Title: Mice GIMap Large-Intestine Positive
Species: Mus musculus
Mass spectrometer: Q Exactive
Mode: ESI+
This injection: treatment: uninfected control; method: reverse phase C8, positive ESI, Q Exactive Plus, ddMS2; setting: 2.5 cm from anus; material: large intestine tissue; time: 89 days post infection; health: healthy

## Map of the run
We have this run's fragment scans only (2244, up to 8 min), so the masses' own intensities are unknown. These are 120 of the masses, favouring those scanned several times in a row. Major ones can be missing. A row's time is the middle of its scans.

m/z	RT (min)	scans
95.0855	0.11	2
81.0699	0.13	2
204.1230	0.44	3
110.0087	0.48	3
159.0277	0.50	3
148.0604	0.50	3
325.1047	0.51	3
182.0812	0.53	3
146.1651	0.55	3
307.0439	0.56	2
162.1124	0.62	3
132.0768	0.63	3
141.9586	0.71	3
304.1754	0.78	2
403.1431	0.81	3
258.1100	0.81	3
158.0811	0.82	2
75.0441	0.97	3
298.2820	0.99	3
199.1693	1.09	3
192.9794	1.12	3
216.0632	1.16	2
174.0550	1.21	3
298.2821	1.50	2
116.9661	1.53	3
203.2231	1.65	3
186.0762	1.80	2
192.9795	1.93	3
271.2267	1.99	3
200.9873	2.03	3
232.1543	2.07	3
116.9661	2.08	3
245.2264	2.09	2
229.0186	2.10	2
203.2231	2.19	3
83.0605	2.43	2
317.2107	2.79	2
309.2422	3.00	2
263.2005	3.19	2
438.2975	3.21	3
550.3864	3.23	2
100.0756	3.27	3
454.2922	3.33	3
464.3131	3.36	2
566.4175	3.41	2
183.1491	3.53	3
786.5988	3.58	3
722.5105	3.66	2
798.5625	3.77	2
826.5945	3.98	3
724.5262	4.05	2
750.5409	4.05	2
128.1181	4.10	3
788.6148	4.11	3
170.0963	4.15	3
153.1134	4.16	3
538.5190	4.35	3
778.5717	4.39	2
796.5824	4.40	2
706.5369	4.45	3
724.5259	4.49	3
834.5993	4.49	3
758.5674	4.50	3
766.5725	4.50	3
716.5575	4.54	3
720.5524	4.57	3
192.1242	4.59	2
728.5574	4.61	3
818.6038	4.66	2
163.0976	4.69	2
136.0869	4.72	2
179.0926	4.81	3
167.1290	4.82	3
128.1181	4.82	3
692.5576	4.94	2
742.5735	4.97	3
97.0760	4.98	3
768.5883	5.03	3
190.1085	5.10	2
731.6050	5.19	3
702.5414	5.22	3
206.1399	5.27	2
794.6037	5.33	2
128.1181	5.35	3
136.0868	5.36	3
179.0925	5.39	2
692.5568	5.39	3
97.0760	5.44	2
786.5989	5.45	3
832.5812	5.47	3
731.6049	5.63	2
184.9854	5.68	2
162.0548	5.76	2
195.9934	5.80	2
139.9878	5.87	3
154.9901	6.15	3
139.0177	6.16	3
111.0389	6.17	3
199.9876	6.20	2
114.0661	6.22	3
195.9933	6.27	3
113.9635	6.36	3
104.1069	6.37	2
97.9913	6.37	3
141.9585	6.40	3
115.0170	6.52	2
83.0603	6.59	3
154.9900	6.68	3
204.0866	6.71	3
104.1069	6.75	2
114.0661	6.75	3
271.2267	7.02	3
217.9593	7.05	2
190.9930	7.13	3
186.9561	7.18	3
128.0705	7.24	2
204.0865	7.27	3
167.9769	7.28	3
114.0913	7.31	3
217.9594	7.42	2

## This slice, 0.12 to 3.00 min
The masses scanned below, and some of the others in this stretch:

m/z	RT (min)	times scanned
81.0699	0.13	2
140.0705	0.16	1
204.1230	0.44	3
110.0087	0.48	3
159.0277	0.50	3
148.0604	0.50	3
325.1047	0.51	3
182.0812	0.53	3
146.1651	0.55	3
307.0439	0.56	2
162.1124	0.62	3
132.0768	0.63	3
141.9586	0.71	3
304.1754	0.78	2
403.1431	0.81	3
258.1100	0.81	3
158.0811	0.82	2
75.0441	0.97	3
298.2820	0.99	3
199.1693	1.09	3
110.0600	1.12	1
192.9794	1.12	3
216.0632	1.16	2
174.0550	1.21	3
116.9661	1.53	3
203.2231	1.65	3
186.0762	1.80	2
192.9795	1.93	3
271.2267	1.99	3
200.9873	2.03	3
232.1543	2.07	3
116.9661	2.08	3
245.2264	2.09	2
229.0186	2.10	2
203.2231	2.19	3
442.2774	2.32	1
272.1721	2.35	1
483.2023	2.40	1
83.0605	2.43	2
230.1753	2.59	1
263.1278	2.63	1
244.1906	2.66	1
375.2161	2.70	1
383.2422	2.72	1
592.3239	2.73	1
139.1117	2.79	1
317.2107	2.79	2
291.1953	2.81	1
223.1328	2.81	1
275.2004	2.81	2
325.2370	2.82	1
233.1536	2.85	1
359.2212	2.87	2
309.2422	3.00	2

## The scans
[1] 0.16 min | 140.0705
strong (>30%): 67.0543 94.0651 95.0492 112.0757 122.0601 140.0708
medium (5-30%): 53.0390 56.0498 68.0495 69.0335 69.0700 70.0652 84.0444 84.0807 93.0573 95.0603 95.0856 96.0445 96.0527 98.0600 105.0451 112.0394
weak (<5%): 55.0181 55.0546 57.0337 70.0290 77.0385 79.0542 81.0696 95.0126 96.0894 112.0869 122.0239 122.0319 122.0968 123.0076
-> Composition C7H10NO2+; not identified further.
Annotated peaks:
53.0390: C4H5+ (loss of C3H5NO2)
56.0498: C3H6N+ (loss of C4H4O2)
67.0543: C5H7+ (loss of C2H3NO2)
68.0495: C4H6N+ (loss of C3H4O2)
69.0335: C4H5O+ (loss of C3H5NO)
69.0700: C5H9+ (loss of C2HNO2)
70.0652: C4H8N+ (loss of C3H2O2)
81.0696: C6H9+ (loss of CHNO2)
84.0444: C4H6NO+ (loss of C3H4O)
84.0807: C5H10N+ (loss of C2O2)
93.0573: C6H7N+•
94.0651: C6H8N+ (loss of CH2O2)
95.0492: C6H7O+ (loss of CH3NO)
96.0445: C5H6NO+ (loss of C2H4O)
98.0600: C5H8NO+ (loss of C2H2O)
112.0394: C5H6NO2+ (loss of C2H4)
112.0757: C6H10NO+ (loss of CO)
122.0601: C7H8NO+ (loss of H2O)
140.0708: C7H10NO2+ precursor

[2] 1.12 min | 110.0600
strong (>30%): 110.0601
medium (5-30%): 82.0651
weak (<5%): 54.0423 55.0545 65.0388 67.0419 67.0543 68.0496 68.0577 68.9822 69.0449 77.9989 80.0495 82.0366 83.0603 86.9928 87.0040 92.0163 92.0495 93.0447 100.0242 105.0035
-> Composition C6H8NO+; not identified further.
Annotated peaks:
55.0545: C4H7+ (loss of C2HNO)
65.0388: C5H5+ (loss of CH3NO)
67.0543: C5H7+ (loss of HNCO)
68.0496: C4H6N+ (loss of C2H2O)
80.0495: C5H6N+ (loss of CH2O)
82.0651: C5H8N+ (loss of CO)
92.0495: C6H6N+ (loss of H2O)
110.0601: C6H8NO+ precursor

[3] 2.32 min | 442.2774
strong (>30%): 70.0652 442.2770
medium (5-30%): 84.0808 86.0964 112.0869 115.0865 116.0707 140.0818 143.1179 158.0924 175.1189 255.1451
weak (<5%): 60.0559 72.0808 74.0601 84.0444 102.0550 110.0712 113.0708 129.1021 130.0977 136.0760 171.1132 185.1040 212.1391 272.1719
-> C19H36N7O5+; most likely C19H35N7O5 as [M+H]+. No structure assigned. Likely class: Polypeptides.
Annotated peaks:
70.0652: C4H8N+
84.0808: C5H10N+
86.0964: C5H12N+
112.0869: C5H10N3+
115.0865: C5H11N2O+
116.0707: C5H10NO2+
140.0818: C6H10N3O+
143.1179: C7H15N2O+
158.0924: C6H12N3O2+
175.1189: C6H15N4O2+
255.1451: C11H19N4O3+ (loss of C8H17N3O2)
272.1719: C11H22N5O3+ (loss of C8H14N2O2)
442.2770: C19H36N7O5+ precursor

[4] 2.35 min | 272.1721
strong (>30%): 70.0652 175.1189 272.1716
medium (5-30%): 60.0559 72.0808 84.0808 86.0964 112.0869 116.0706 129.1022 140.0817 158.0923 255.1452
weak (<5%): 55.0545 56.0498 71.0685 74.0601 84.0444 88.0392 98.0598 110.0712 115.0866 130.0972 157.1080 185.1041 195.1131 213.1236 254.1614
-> C11H22N5O3+; most likely C11H21N5O3 as [M+H]+. No structure assigned.
Annotated peaks:
70.0652: C4H8N+
72.0808: C4H10N+
84.0808: C5H10N+ (loss of C6H12N4O3)
86.0964: C5H12N+ (loss of C6H10N4O3)
112.0869: C5H10N3+ (loss of C6H12N2O3)
115.0866: C5H11N2O+ (loss of C6H11N3O2)
116.0706: C5H10NO2+ (loss of C6H12N4O)
129.1022: C6H13N2O+ (loss of C5H9N3O2)
130.0972: C5H12N3O+ (loss of C6H10N2O2)
140.0817: C6H10N3O+ (loss of C5H12N2O2)
158.0923: C6H12N3O2+ (loss of C5H10N2O)
175.1189: C6H15N4O2+ (loss of C5H7NO)
255.1452: C11H19N4O3+ (loss of NH3)
272.1716: C11H22N5O3+ precursor

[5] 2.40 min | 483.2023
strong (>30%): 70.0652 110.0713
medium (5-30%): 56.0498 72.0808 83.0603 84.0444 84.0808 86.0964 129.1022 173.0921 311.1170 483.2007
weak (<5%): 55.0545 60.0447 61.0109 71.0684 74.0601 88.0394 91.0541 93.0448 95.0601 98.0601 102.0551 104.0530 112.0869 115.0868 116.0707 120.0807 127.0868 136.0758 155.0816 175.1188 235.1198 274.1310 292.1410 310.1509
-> C20H31N6O6S+; most likely C20H30N6O6S as [M+H]+. No structure assigned. Likely class: Carboxylic acids and derivatives.
Annotated peaks:
56.0498: C3H6N+
70.0652: C4H8N+
72.0808: C4H10N+
83.0603: C4H7N2+
84.0444: C4H6NO+
84.0808: C5H10N+
86.0964: C5H12N+
93.0448: C5H5N2+
110.0713: C5H8N3+
129.1022: C6H13N2O+
173.0921: C7H13N2O3+
311.1170: C13H19N4O3S+ (loss of C7H12N2O3)
483.2007: C20H31N6O6S+ precursor
Candidates for C20H30N6O6S [M+H]+, with the chance of each:
CSCCC(NC(C)=O)C(=O)NC(Cc1cnc[nH]1)C(=O)N1CCCC1C(=O)NCC(=O)O (in silico): 0.23
something else: 0.77

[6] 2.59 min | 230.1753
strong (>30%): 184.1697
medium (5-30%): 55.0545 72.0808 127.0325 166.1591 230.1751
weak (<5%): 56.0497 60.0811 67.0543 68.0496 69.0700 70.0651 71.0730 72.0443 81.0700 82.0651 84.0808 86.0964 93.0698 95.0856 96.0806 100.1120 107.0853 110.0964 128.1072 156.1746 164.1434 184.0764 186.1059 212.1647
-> C12H24NO3+; most likely C12H23NO3 as [M+H]+. No structure assigned. Likely class: Carboxylic acids and derivatives.
Annotated peaks:
55.0545: C4H7+ (loss of C8H17NO3)
72.0808: C4H10N+ (loss of C8H14O3)
166.1591: C11H20N+ (loss of CH2O2 + H2O)
184.1697: C11H22NO+ (loss of CH2O2)
230.1751: C12H24NO3+ precursor

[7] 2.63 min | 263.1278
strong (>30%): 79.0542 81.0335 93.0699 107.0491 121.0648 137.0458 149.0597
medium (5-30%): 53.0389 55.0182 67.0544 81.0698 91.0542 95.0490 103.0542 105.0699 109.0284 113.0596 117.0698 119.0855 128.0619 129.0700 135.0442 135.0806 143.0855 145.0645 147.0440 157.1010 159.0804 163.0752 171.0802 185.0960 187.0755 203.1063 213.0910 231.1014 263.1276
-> Composition C15H19O4+; not identified further.
Annotated peaks:
53.0389: C4H5+
55.0182: C3H3O+
67.0544: C5H7+ (loss of C10H12O4)
79.0542: C6H7+ (loss of C9H12O4)
81.0335: C5H5O+ (loss of C10H14O3)
81.0698: C6H9+ (loss of C9H10O4)
91.0542: C7H7+ (loss of C8H12O4)
93.0699: C7H9+ (loss of C8H10O4)
95.0490: C6H7O+ (loss of C9H12O3)
103.0542: C8H7+ (loss of C7H12O4)
105.0699: C8H9+ (loss of C7H10O4)
107.0491: C7H7O+ (loss of C8H12O3)
109.0284: C6H5O2+ (loss of C9H14O2)
113.0596: C6H9O2+ (loss of C9H10O2)
117.0698: C9H9+ (loss of C6H10O4)
119.0855: C9H11+ (loss of C6H8O4)
121.0648: C8H9O+ (loss of C7H10O3)
129.0700: C10H9+ (loss of C5H10O4)
135.0442: C8H7O2+ (loss of C7H12O2)
135.0806: C9H11O+ (loss of C6H8O3)
143.0855: C11H11+ (loss of C4H8O4)
145.0645: C10H9O+ (loss of C5H10O3)
147.0440: C9H7O2+ (loss of C6H12O2)
149.0597: C9H9O2+ (loss of C6H10O2)
157.1010: C12H13+ (loss of C3H6O4)
159.0804: C11H11O+ (loss of C4H8O3)
163.0752: C10H11O2+ (loss of C5H8O2)
171.0802: C12H11O+ (loss of C3H8O3)
185.0960: C13H13O+ (loss of C2H6O3)
187.0755: C12H11O2+ (loss of C3H8O2)
203.1063: C13H15O2+ (loss of C2H4O2)
213.0910: C14H13O2+
231.1014: C14H15O3+ (loss of CH4O)
263.1276: C15H19O4+ precursor

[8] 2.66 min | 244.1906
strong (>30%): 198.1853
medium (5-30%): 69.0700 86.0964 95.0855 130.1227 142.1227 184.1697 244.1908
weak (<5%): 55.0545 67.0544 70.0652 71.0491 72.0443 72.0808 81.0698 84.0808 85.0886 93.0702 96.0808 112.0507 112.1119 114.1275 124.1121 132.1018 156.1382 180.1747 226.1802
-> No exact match. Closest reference: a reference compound, CCC=CCCCNC(C(=O)O)C(C)C ([M+H]+ 214.1802), shifted by +30.0106 (+CH2O). Ion C13H26NO3+, neutral C13H25NO3. The scaffold is a hypothesis.
Annotated peaks:
55.0545: C4H7+ (loss of C9H19NO3)
69.0700: C5H9+ (loss of C8H17NO3)
72.0808: C4H10N+ (loss of C9H16O3)
84.0808: C5H10N+ (loss of C8H16O3)
86.0964: C5H12N+ (loss of C8H14O3)
95.0855: C7H11+ (loss of C6H15NO3)
132.1018: C6H14NO2+ (loss of C7H12O)
156.1382: C9H18NO+ (loss of C4H8O2)
198.1853: C12H24NO+ (loss of CH2O2)
244.1908: C13H26NO3+ precursor

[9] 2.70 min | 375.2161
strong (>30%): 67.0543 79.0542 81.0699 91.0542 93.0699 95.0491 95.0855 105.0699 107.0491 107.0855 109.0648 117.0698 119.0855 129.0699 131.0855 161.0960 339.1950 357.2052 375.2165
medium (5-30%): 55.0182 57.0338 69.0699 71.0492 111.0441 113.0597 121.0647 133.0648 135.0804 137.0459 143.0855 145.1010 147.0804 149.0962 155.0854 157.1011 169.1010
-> Composition C22H31O5+; not identified further.
Annotated peaks:
55.0182: C3H3O+
57.0338: C3H5O+
67.0543: C5H7+
69.0699: C5H9+
71.0492: C4H7O+
79.0542: C6H7+
81.0699: C6H9+
91.0542: C7H7+
93.0699: C7H9+
95.0491: C6H7O+
95.0855: C7H11+
105.0699: C8H9+
107.0491: C7H7O+
107.0855: C8H11+
109.0648: C7H9O+
111.0441: C6H7O2+
113.0597: C6H9O2+
117.0698: C9H9+
119.0855: C9H11+
121.0647: C8H9O+
129.0699: C10H9+
131.0855: C10H11+
133.0648: C9H9O+
135.0804: C9H11O+
143.0855: C11H11+
145.1010: C11H13+
147.0804: C10H11O+
149.0962: C10H13O+
155.0854: C12H11+
157.1011: C12H13+
161.0960: C11H13O+
169.1010: C13H13+
339.1950: C22H27O3+ (loss of 2 H2O)
357.2052: C22H29O4+ (loss of H2O)
375.2165: C22H31O5+ precursor

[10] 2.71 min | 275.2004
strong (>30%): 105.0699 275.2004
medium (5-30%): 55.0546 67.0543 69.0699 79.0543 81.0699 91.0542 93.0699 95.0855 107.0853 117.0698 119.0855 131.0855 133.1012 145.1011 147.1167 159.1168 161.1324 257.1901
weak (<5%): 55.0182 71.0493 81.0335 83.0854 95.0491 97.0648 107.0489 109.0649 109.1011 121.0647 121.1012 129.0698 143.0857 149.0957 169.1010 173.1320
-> Composition C18H27O2+; not identified further. Likely class: Fatty Acyls.
Annotated peaks:
55.0182: C3H3O+
55.0546: C4H7+
67.0543: C5H7+
69.0699: C5H9+
71.0493: C4H7O+
79.0543: C6H7+ (loss of C12H20O2)
81.0335: C5H5O+ (loss of C13H22O)
81.0699: C6H9+ (loss of C12H18O2)
83.0854: C6H11+ (loss of C12H16O2)
91.0542: C7H7+ (loss of C11H20O2)
93.0699: C7H9+ (loss of C11H18O2)
95.0491: C6H7O+ (loss of C12H20O)
95.0855: C7H11+ (loss of C11H16O2)
97.0648: C6H9O+ (loss of C12H18O)
105.0699: C8H9+ (loss of C10H18O2)
107.0489: C7H7O+ (loss of C11H20O)
107.0853: C8H11+ (loss of C10H16O2)
109.0649: C7H9O+ (loss of C11H18O)
109.1011: C8H13+ (loss of C10H14O2)
117.0698: C9H9+ (loss of C9H18O2)
119.0855: C9H11+ (loss of C9H16O2)
121.0647: C8H9O+ (loss of C10H18O)
121.1012: C9H13+ (loss of C9H14O2)
129.0698: C10H9+ (loss of C8H18O2)
131.0855: C10H11+ (loss of C8H16O2)
133.1012: C10H13+ (loss of C8H14O2)
143.0857: C11H11+ (loss of C7H16O2)
145.1011: C11H13+ (loss of C7H14O2)
147.1167: C11H15+ (loss of C7H12O2)
149.0957: C10H13O+ (loss of C8H14O)
159.1168: C12H15+ (loss of C6H12O2)
161.1324: C12H17+ (loss of C6H10O2)
173.1320: C13H17+ (loss of C5H10O2)
257.1901: C18H25O+ (loss of H2O)
275.2004: C18H27O2+ precursor

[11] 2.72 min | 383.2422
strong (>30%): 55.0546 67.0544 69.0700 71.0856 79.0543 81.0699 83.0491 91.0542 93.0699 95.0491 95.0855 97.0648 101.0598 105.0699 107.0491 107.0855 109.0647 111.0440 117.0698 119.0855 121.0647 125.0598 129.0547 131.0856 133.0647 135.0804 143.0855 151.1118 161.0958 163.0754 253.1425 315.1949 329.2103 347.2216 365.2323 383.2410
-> Composition C21H35O6+; not identified further.
Annotated peaks:
55.0546: C4H7+
67.0544: C5H7+
69.0700: C5H9+
71.0856: C5H11+
79.0543: C6H7+
81.0699: C6H9+
83.0491: C5H7O+
91.0542: C7H7+
93.0699: C7H9+
95.0491: C6H7O+
95.0855: C7H11+
97.0648: C6H9O+
101.0598: C5H9O2+
105.0699: C8H9+
107.0491: C7H7O+
107.0855: C8H11+
109.0647: C7H9O+
111.0440: C6H7O2+
117.0698: C9H9+
119.0855: C9H11+
121.0647: C8H9O+
125.0598: C7H9O2+
129.0547: C6H9O3+
131.0856: C10H11+
133.0647: C9H9O+
135.0804: C9H11O+
143.0855: C11H11+
151.1118: C10H15O+
161.0958: C11H13O+
163.0754: C10H11O2+
253.1425: C14H21O4+ (loss of C7H14O2)
315.1949: C20H27O3+
329.2103: C21H29O3+ (loss of 3 H2O)
347.2216: C21H31O4+ (loss of 2 H2O)
365.2323: C21H33O5+ (loss of H2O)
383.2410: C21H35O6+ precursor

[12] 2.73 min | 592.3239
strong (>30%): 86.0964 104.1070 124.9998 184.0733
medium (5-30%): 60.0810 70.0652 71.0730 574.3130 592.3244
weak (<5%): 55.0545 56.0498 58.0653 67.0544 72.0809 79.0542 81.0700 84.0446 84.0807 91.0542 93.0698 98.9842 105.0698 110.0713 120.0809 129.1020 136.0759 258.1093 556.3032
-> [M+H]+ of C28H50NO10P; a weak lead is 2-(prostaglandin H2)-glycero-3-phosphocholine, CCCCCC(O)C=CC1C2CC(OO2)C1CC=CCCCC(=O)OC(CO)COP(=O)([O-])OCC[N+](C)(C)C or something close to it. Likely class: Fatty Acyls.
Annotated peaks:
60.0810: C3H10N+
70.0652: C4H8N+
84.0807: C5H10N+
86.0964: C5H12N+
98.9842: H4O4P+
104.1070: C5H14NO+
124.9998: C2H6O4P+
184.0733: C5H15NO4P+
574.3130: C28H49NO9P+ (loss of H2O)
592.3244: C28H51NO10P+ precursor
Candidates for C28H50NO10P [M+H]+, with the chance of each:
2-(prostaglandin H2)-glycero-3-phosphocholine, CCCCCC(O)C=CC1C2CC(OO2)C1CC=CCCCC(=O)OC(CO)COP(=O)([O-])OCC[N+](C)(C)C: 0.17
2-(prostaglandin E2)-glycero-3-phosphocholine, CCCCCC(O)C=CC1C(O)CC(=O)C1CC=CCCCC(=O)OC(CO)COP(=O)([O-])OCC[N+](C)(C)C: 0.12
something else: 0.71

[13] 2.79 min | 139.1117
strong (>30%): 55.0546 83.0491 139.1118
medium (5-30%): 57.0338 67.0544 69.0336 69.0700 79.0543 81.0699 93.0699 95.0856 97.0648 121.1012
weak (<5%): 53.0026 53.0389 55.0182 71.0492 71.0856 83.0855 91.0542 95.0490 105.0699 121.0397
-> Level 3: related to the [M+H]+ ion of Perillaldehyde, C=C(C)C1CC=C(C=O)CC1, with -C (-12.0000 Da). Ion C9H15O+, neutral C9H14O. The link is tentative.
Annotated peaks:
53.0389: C4H5+ (loss of C5H10O)
55.0182: C3H3O+ (loss of C6H12)
55.0546: C4H7+ (loss of C5H8O)
57.0338: C3H5O+ (loss of C6H10)
67.0544: C5H7+ (loss of C4H8O)
69.0336: C4H5O+ (loss of C5H10)
69.0700: C5H9+ (loss of C4H6O)
71.0492: C4H7O+ (loss of C5H8)
79.0543: C6H7+ (loss of C3H8O)
81.0699: C6H9+ (loss of C3H6O)
83.0491: C5H7O+ (loss of C4H8)
83.0855: C6H11+ (loss of C3H4O)
91.0542: C7H7+
93.0699: C7H9+ (loss of C2H6O)
95.0490: C6H7O+ (loss of C3H8)
95.0856: C7H11+ (loss of C2H4O)
97.0648: C6H9O+ (loss of C3H6)
105.0699: C8H9+
121.1012: C9H13+ (loss of H2O)
139.1118: C9H15O+ precursor

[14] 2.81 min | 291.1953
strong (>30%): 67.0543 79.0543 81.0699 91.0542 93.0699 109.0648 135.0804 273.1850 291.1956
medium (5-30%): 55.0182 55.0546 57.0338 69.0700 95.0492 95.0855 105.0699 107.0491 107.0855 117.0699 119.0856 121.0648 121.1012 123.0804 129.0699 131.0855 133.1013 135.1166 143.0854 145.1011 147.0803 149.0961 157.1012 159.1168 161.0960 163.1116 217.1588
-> Composition C18H27O3+; not identified further.
Annotated peaks:
55.0182: C3H3O+
55.0546: C4H7+
57.0338: C3H5O+
67.0543: C5H7+
69.0700: C5H9+
79.0543: C6H7+
81.0699: C6H9+
91.0542: C7H7+
93.0699: C7H9+ (loss of C11H18O3)
95.0492: C6H7O+ (loss of C12H20O2)
95.0855: C7H11+ (loss of C11H16O3)
105.0699: C8H9+ (loss of C10H18O3)
107.0491: C7H7O+ (loss of C11H20O2)
107.0855: C8H11+ (loss of C10H16O3)
109.0648: C7H9O+ (loss of C11H18O2)
117.0699: C9H9+ (loss of C9H18O3)
119.0856: C9H11+ (loss of C9H16O3)
121.0648: C8H9O+ (loss of C10H18O2)
121.1012: C9H13+ (loss of C9H14O3)
123.0804: C8H11O+ (loss of C10H16O2)
129.0699: C10H9+ (loss of C8H18O3)
131.0855: C10H11+ (loss of C8H16O3)
133.1013: C10H13+ (loss of C8H14O3)
135.0804: C9H11O+ (loss of C9H16O2)
135.1166: C10H15+ (loss of C8H12O3)
143.0854: C11H11+ (loss of C7H16O3)
145.1011: C11H13+ (loss of C7H14O3)
147.0803: C10H11O+ (loss of C8H16O2)
149.0961: C10H13O+ (loss of C8H14O2)
157.1012: C12H13+ (loss of C6H14O3)
159.1168: C12H15+ (loss of C6H12O3)
161.0960: C11H13O+ (loss of C7H14O2)
163.1116: C11H15O+ (loss of C7H12O2)
217.1588: C15H21O+ (loss of C3H6O2)
273.1850: C18H25O2+ (loss of H2O)
291.1956: C18H27O3+ precursor

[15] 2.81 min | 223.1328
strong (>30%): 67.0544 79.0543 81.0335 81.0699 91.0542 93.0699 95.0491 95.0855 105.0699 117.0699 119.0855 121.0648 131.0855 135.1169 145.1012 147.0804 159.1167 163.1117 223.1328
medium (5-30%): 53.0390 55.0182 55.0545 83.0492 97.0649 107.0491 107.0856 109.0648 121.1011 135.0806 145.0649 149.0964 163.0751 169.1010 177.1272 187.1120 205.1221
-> Composition C13H19O3+; not identified further.
Annotated peaks:
53.0390: C4H5+ (loss of C9H14O3)
55.0182: C3H3O+ (loss of C10H16O2)
55.0545: C4H7+ (loss of C9H12O3)
67.0544: C5H7+ (loss of C8H12O3)
79.0543: C6H7+ (loss of C7H12O3)
81.0335: C5H5O+ (loss of C8H14O2)
81.0699: C6H9+ (loss of C7H10O3)
83.0492: C5H7O+ (loss of C8H12O2)
91.0542: C7H7+ (loss of C6H12O3)
93.0699: C7H9+ (loss of C6H10O3)
95.0491: C6H7O+ (loss of C7H12O2)
95.0855: C7H11+ (loss of C6H8O3)
97.0649: C6H9O+ (loss of C7H10O2)
105.0699: C8H9+ (loss of C5H10O3)
107.0491: C7H7O+ (loss of C6H12O2)
107.0856: C8H11+ (loss of C5H8O3)
109.0648: C7H9O+ (loss of C6H10O2)
117.0699: C9H9+ (loss of C4H10O3)
119.0855: C9H11+ (loss of C4H8O3)
121.0648: C8H9O+ (loss of C5H10O2)
121.1011: C9H13+ (loss of C4H6O3)
131.0855: C10H11+ (loss of C3H8O3)
135.0806: C9H11O+ (loss of C4H8O2)
135.1169: C10H15+ (loss of C3H4O3)
145.0649: C10H9O+
145.1012: C11H13+ (loss of C2H6O3)
147.0804: C10H11O+ (loss of C3H8O2)
149.0964: C10H13O+ (loss of C3H6O2)
159.1167: C12H15+ (loss of CH2O2 + H2O)
163.0751: C10H11O2+ (loss of C3H8O)
163.1117: C11H15O+ (loss of C2H4O2)
169.1010: C13H13+ (loss of 3 H2O)
177.1272: C12H17O+ (loss of CH2O2)
187.1120: C13H15O+ (loss of 2 H2O)
205.1221: C13H17O2+ (loss of H2O)
223.1328: C13H19O3+ precursor

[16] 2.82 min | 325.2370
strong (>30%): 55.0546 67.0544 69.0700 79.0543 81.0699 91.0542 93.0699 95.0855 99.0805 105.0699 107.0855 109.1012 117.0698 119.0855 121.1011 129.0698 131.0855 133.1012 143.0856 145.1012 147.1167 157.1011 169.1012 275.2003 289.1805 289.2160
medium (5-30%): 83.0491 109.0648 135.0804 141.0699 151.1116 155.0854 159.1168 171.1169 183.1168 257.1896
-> Composition C19H33O4+; not identified further.
Annotated peaks:
55.0546: C4H7+
67.0544: C5H7+
69.0700: C5H9+
79.0543: C6H7+
81.0699: C6H9+
83.0491: C5H7O+
91.0542: C7H7+
93.0699: C7H9+
95.0855: C7H11+
99.0805: C6H11O+
105.0699: C8H9+
107.0855: C8H11+
109.0648: C7H9O+
109.1012: C8H13+
117.0698: C9H9+
119.0855: C9H11+
121.1011: C9H13+
129.0698: C10H9+
131.0855: C10H11+
133.1012: C10H13+ (loss of C9H20O4)
135.0804: C9H11O+ (loss of C10H22O3)
141.0699: C11H9+
143.0856: C11H11+
145.1012: C11H13+
147.1167: C11H15+ (loss of C8H18O4)
151.1116: C10H15O+ (loss of C9H18O3)
155.0854: C12H11+
157.1011: C12H13+
159.1168: C12H15+
169.1012: C13H13+
171.1169: C13H15+
257.1896: C18H25O+
275.2003: C18H27O2+
289.2160: C19H29O2+ (loss of 2 H2O)

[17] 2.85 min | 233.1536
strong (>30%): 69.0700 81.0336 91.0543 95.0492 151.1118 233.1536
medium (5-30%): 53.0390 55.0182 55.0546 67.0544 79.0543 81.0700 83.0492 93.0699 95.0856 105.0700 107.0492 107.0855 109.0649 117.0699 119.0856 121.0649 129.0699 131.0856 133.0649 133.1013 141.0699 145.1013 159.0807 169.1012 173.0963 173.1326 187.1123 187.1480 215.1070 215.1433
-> Composition C15H21O2+; not identified further.
Annotated peaks:
53.0390: C4H5+ (loss of C11H16O2)
55.0182: C3H3O+ (loss of C12H18O)
55.0546: C4H7+ (loss of C11H14O2)
67.0544: C5H7+ (loss of C10H14O2)
69.0700: C5H9+ (loss of C10H12O2)
79.0543: C6H7+ (loss of C9H14O2)
81.0336: C5H5O+ (loss of C10H16O)
81.0700: C6H9+ (loss of C9H12O2)
83.0492: C5H7O+ (loss of C10H14O)
91.0543: C7H7+ (loss of C8H14O2)
93.0699: C7H9+ (loss of C8H12O2)
95.0492: C6H7O+ (loss of C9H14O)
95.0856: C7H11+ (loss of C8H10O2)
105.0700: C8H9+ (loss of C7H12O2)
107.0492: C7H7O+ (loss of C8H14O)
107.0855: C8H11+ (loss of C7H10O2)
109.0649: C7H9O+ (loss of C8H12O)
117.0699: C9H9+ (loss of C6H12O2)
119.0856: C9H11+ (loss of C6H10O2)
121.0649: C8H9O+ (loss of C7H12O)
129.0699: C10H9+ (loss of C5H12O2)
131.0856: C10H11+ (loss of C5H10O2)
133.0649: C9H9O+ (loss of C6H12O)
133.1013: C10H13+ (loss of C5H8O2)
145.1013: C11H13+ (loss of C4H8O2)
151.1118: C10H15O+ (loss of C5H6O)
159.0807: C11H11O+ (loss of C4H10O)
169.1012: C13H13+
173.0963: C12H13O+ (loss of C3H8O)
173.1326: C13H17+ (loss of C2H4O2)
187.1123: C13H15O+ (loss of C2H6O)
187.1480: C14H19+ (loss of CH2O2)
215.1433: C15H19O+ (loss of H2O)
233.1536: C15H21O2+ precursor

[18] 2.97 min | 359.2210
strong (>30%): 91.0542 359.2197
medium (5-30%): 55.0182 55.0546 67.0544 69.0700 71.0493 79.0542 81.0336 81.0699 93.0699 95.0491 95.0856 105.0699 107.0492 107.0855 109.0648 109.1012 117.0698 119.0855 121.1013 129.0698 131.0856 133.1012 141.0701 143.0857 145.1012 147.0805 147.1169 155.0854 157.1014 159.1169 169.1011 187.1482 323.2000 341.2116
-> Composition C22H31O4+; not identified further.
Annotated peaks:
55.0182: C3H3O+
55.0546: C4H7+
67.0544: C5H7+
69.0700: C5H9+
71.0493: C4H7O+
79.0542: C6H7+
81.0336: C5H5O+
81.0699: C6H9+
91.0542: C7H7+
93.0699: C7H9+
95.0491: C6H7O+
95.0856: C7H11+
105.0699: C8H9+
107.0492: C7H7O+
107.0855: C8H11+
109.0648: C7H9O+
109.1012: C8H13+
117.0698: C9H9+
119.0855: C9H11+
121.1013: C9H13+
129.0698: C10H9+
131.0856: C10H11+
133.1012: C10H13+
141.0701: C11H9+
143.0857: C11H11+
145.1012: C11H13+
147.0805: C10H11O+
147.1169: C11H15+
155.0854: C12H11+
157.1014: C12H13+
159.1169: C12H15+
169.1011: C13H13+ (loss of C9H18O4)
187.1482: C14H19+ (loss of C8H12O4)
323.2000: C22H27O2+ (loss of 2 H2O)
341.2116: C22H29O3+ (loss of H2O)
359.2197: C22H31O4+ precursor

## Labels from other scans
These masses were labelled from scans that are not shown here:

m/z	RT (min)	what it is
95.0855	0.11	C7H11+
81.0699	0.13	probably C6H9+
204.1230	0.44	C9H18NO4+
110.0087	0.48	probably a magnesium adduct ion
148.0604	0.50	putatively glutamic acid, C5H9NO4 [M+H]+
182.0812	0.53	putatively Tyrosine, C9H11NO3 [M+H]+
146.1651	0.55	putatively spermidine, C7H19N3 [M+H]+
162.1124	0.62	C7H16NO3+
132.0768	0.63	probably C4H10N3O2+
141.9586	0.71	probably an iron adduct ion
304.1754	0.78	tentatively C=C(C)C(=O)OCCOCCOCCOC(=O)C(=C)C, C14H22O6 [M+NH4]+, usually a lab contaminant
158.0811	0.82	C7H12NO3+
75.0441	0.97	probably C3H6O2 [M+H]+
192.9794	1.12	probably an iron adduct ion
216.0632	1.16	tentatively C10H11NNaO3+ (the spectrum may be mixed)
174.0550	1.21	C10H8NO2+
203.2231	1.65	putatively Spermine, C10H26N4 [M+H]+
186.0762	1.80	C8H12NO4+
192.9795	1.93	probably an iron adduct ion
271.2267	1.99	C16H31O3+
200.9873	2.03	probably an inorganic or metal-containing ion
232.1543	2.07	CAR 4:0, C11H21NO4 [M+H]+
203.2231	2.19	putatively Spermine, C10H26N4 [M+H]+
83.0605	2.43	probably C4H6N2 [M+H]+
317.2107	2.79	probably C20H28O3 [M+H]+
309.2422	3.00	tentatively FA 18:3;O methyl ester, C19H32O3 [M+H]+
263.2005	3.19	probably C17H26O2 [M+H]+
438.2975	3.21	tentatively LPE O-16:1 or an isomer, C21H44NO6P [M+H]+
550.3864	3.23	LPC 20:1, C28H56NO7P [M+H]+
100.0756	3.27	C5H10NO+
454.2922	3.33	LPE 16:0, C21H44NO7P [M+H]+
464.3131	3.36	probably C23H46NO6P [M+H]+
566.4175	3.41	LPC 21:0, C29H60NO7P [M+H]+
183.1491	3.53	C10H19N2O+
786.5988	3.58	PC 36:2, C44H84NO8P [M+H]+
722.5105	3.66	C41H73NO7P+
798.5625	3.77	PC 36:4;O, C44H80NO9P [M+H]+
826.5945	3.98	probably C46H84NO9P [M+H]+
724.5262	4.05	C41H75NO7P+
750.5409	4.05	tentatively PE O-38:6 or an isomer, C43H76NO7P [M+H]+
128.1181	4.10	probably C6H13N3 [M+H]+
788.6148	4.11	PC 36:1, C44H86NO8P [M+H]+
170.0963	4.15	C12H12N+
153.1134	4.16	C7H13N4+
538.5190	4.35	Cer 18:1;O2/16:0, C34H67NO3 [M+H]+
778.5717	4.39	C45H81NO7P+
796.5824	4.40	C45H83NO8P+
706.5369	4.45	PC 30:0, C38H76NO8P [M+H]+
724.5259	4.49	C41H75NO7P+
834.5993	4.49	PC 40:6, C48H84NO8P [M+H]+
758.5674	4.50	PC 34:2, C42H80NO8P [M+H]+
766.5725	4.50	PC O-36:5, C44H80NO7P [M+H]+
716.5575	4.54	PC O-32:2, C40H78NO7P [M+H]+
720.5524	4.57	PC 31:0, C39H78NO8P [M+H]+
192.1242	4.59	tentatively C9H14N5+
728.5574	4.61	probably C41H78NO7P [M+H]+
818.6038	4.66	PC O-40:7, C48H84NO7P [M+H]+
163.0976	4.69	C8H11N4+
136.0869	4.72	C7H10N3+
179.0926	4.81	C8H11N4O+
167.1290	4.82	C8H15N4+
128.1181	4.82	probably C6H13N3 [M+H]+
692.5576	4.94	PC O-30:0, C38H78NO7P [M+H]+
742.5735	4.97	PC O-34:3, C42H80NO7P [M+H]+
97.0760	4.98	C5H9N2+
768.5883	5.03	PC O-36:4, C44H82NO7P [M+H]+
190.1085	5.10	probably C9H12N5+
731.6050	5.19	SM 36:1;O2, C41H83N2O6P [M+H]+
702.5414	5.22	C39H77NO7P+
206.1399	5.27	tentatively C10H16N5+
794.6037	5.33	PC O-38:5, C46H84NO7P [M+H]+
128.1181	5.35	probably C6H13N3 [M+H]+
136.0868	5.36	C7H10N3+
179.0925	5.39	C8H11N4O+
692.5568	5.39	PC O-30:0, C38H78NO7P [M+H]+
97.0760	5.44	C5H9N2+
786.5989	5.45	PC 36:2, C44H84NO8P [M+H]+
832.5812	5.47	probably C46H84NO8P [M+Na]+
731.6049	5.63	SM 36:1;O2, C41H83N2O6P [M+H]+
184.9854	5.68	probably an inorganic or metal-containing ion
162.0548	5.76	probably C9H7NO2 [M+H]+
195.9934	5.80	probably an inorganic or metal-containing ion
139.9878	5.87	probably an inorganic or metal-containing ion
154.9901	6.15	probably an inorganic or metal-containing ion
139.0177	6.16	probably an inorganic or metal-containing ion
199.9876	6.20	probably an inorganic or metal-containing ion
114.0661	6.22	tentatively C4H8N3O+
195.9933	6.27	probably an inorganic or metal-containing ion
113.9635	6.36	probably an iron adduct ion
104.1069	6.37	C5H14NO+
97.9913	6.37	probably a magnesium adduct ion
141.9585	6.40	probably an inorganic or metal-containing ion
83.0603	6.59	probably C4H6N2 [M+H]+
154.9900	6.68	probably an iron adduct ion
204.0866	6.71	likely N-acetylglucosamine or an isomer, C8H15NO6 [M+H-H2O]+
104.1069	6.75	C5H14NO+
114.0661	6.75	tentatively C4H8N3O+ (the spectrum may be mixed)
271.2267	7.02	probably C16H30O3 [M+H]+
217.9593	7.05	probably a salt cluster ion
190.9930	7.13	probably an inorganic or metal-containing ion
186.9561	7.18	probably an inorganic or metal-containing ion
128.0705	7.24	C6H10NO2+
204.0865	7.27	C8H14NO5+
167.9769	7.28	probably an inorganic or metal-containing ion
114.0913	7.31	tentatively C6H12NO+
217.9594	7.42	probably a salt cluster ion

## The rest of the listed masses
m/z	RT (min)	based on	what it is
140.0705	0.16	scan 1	C7H10NO2+
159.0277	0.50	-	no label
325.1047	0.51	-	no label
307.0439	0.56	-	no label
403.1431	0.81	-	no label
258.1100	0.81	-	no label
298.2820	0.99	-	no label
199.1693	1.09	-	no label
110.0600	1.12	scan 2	C6H8NO+
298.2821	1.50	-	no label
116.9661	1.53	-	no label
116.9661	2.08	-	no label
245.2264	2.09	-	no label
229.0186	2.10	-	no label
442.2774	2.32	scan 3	probably C19H35N7O5 [M+H]+
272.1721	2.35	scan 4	probably C11H21N5O3 [M+H]+
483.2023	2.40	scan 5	probably C20H30N6O6S [M+H]+
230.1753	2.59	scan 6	probably C12H23NO3 [M+H]+
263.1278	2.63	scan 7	C15H19O4+
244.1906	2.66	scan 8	probably C13H25NO3 [M+H]+
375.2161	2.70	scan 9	C22H31O5+
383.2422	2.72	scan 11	C21H35O6+
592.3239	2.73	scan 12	tentatively 2-(prostaglandin H2)-glycero-3-phosphocholine or an isomer, C28H50NO10P [M+H]+
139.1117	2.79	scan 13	probably C9H14O [M+H]+
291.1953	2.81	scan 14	C18H27O3+
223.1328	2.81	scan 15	C13H19O3+
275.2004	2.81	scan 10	C18H27O2+
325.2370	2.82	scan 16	C19H33O4+
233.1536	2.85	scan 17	C15H21O2+
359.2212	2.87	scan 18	C22H31O4+
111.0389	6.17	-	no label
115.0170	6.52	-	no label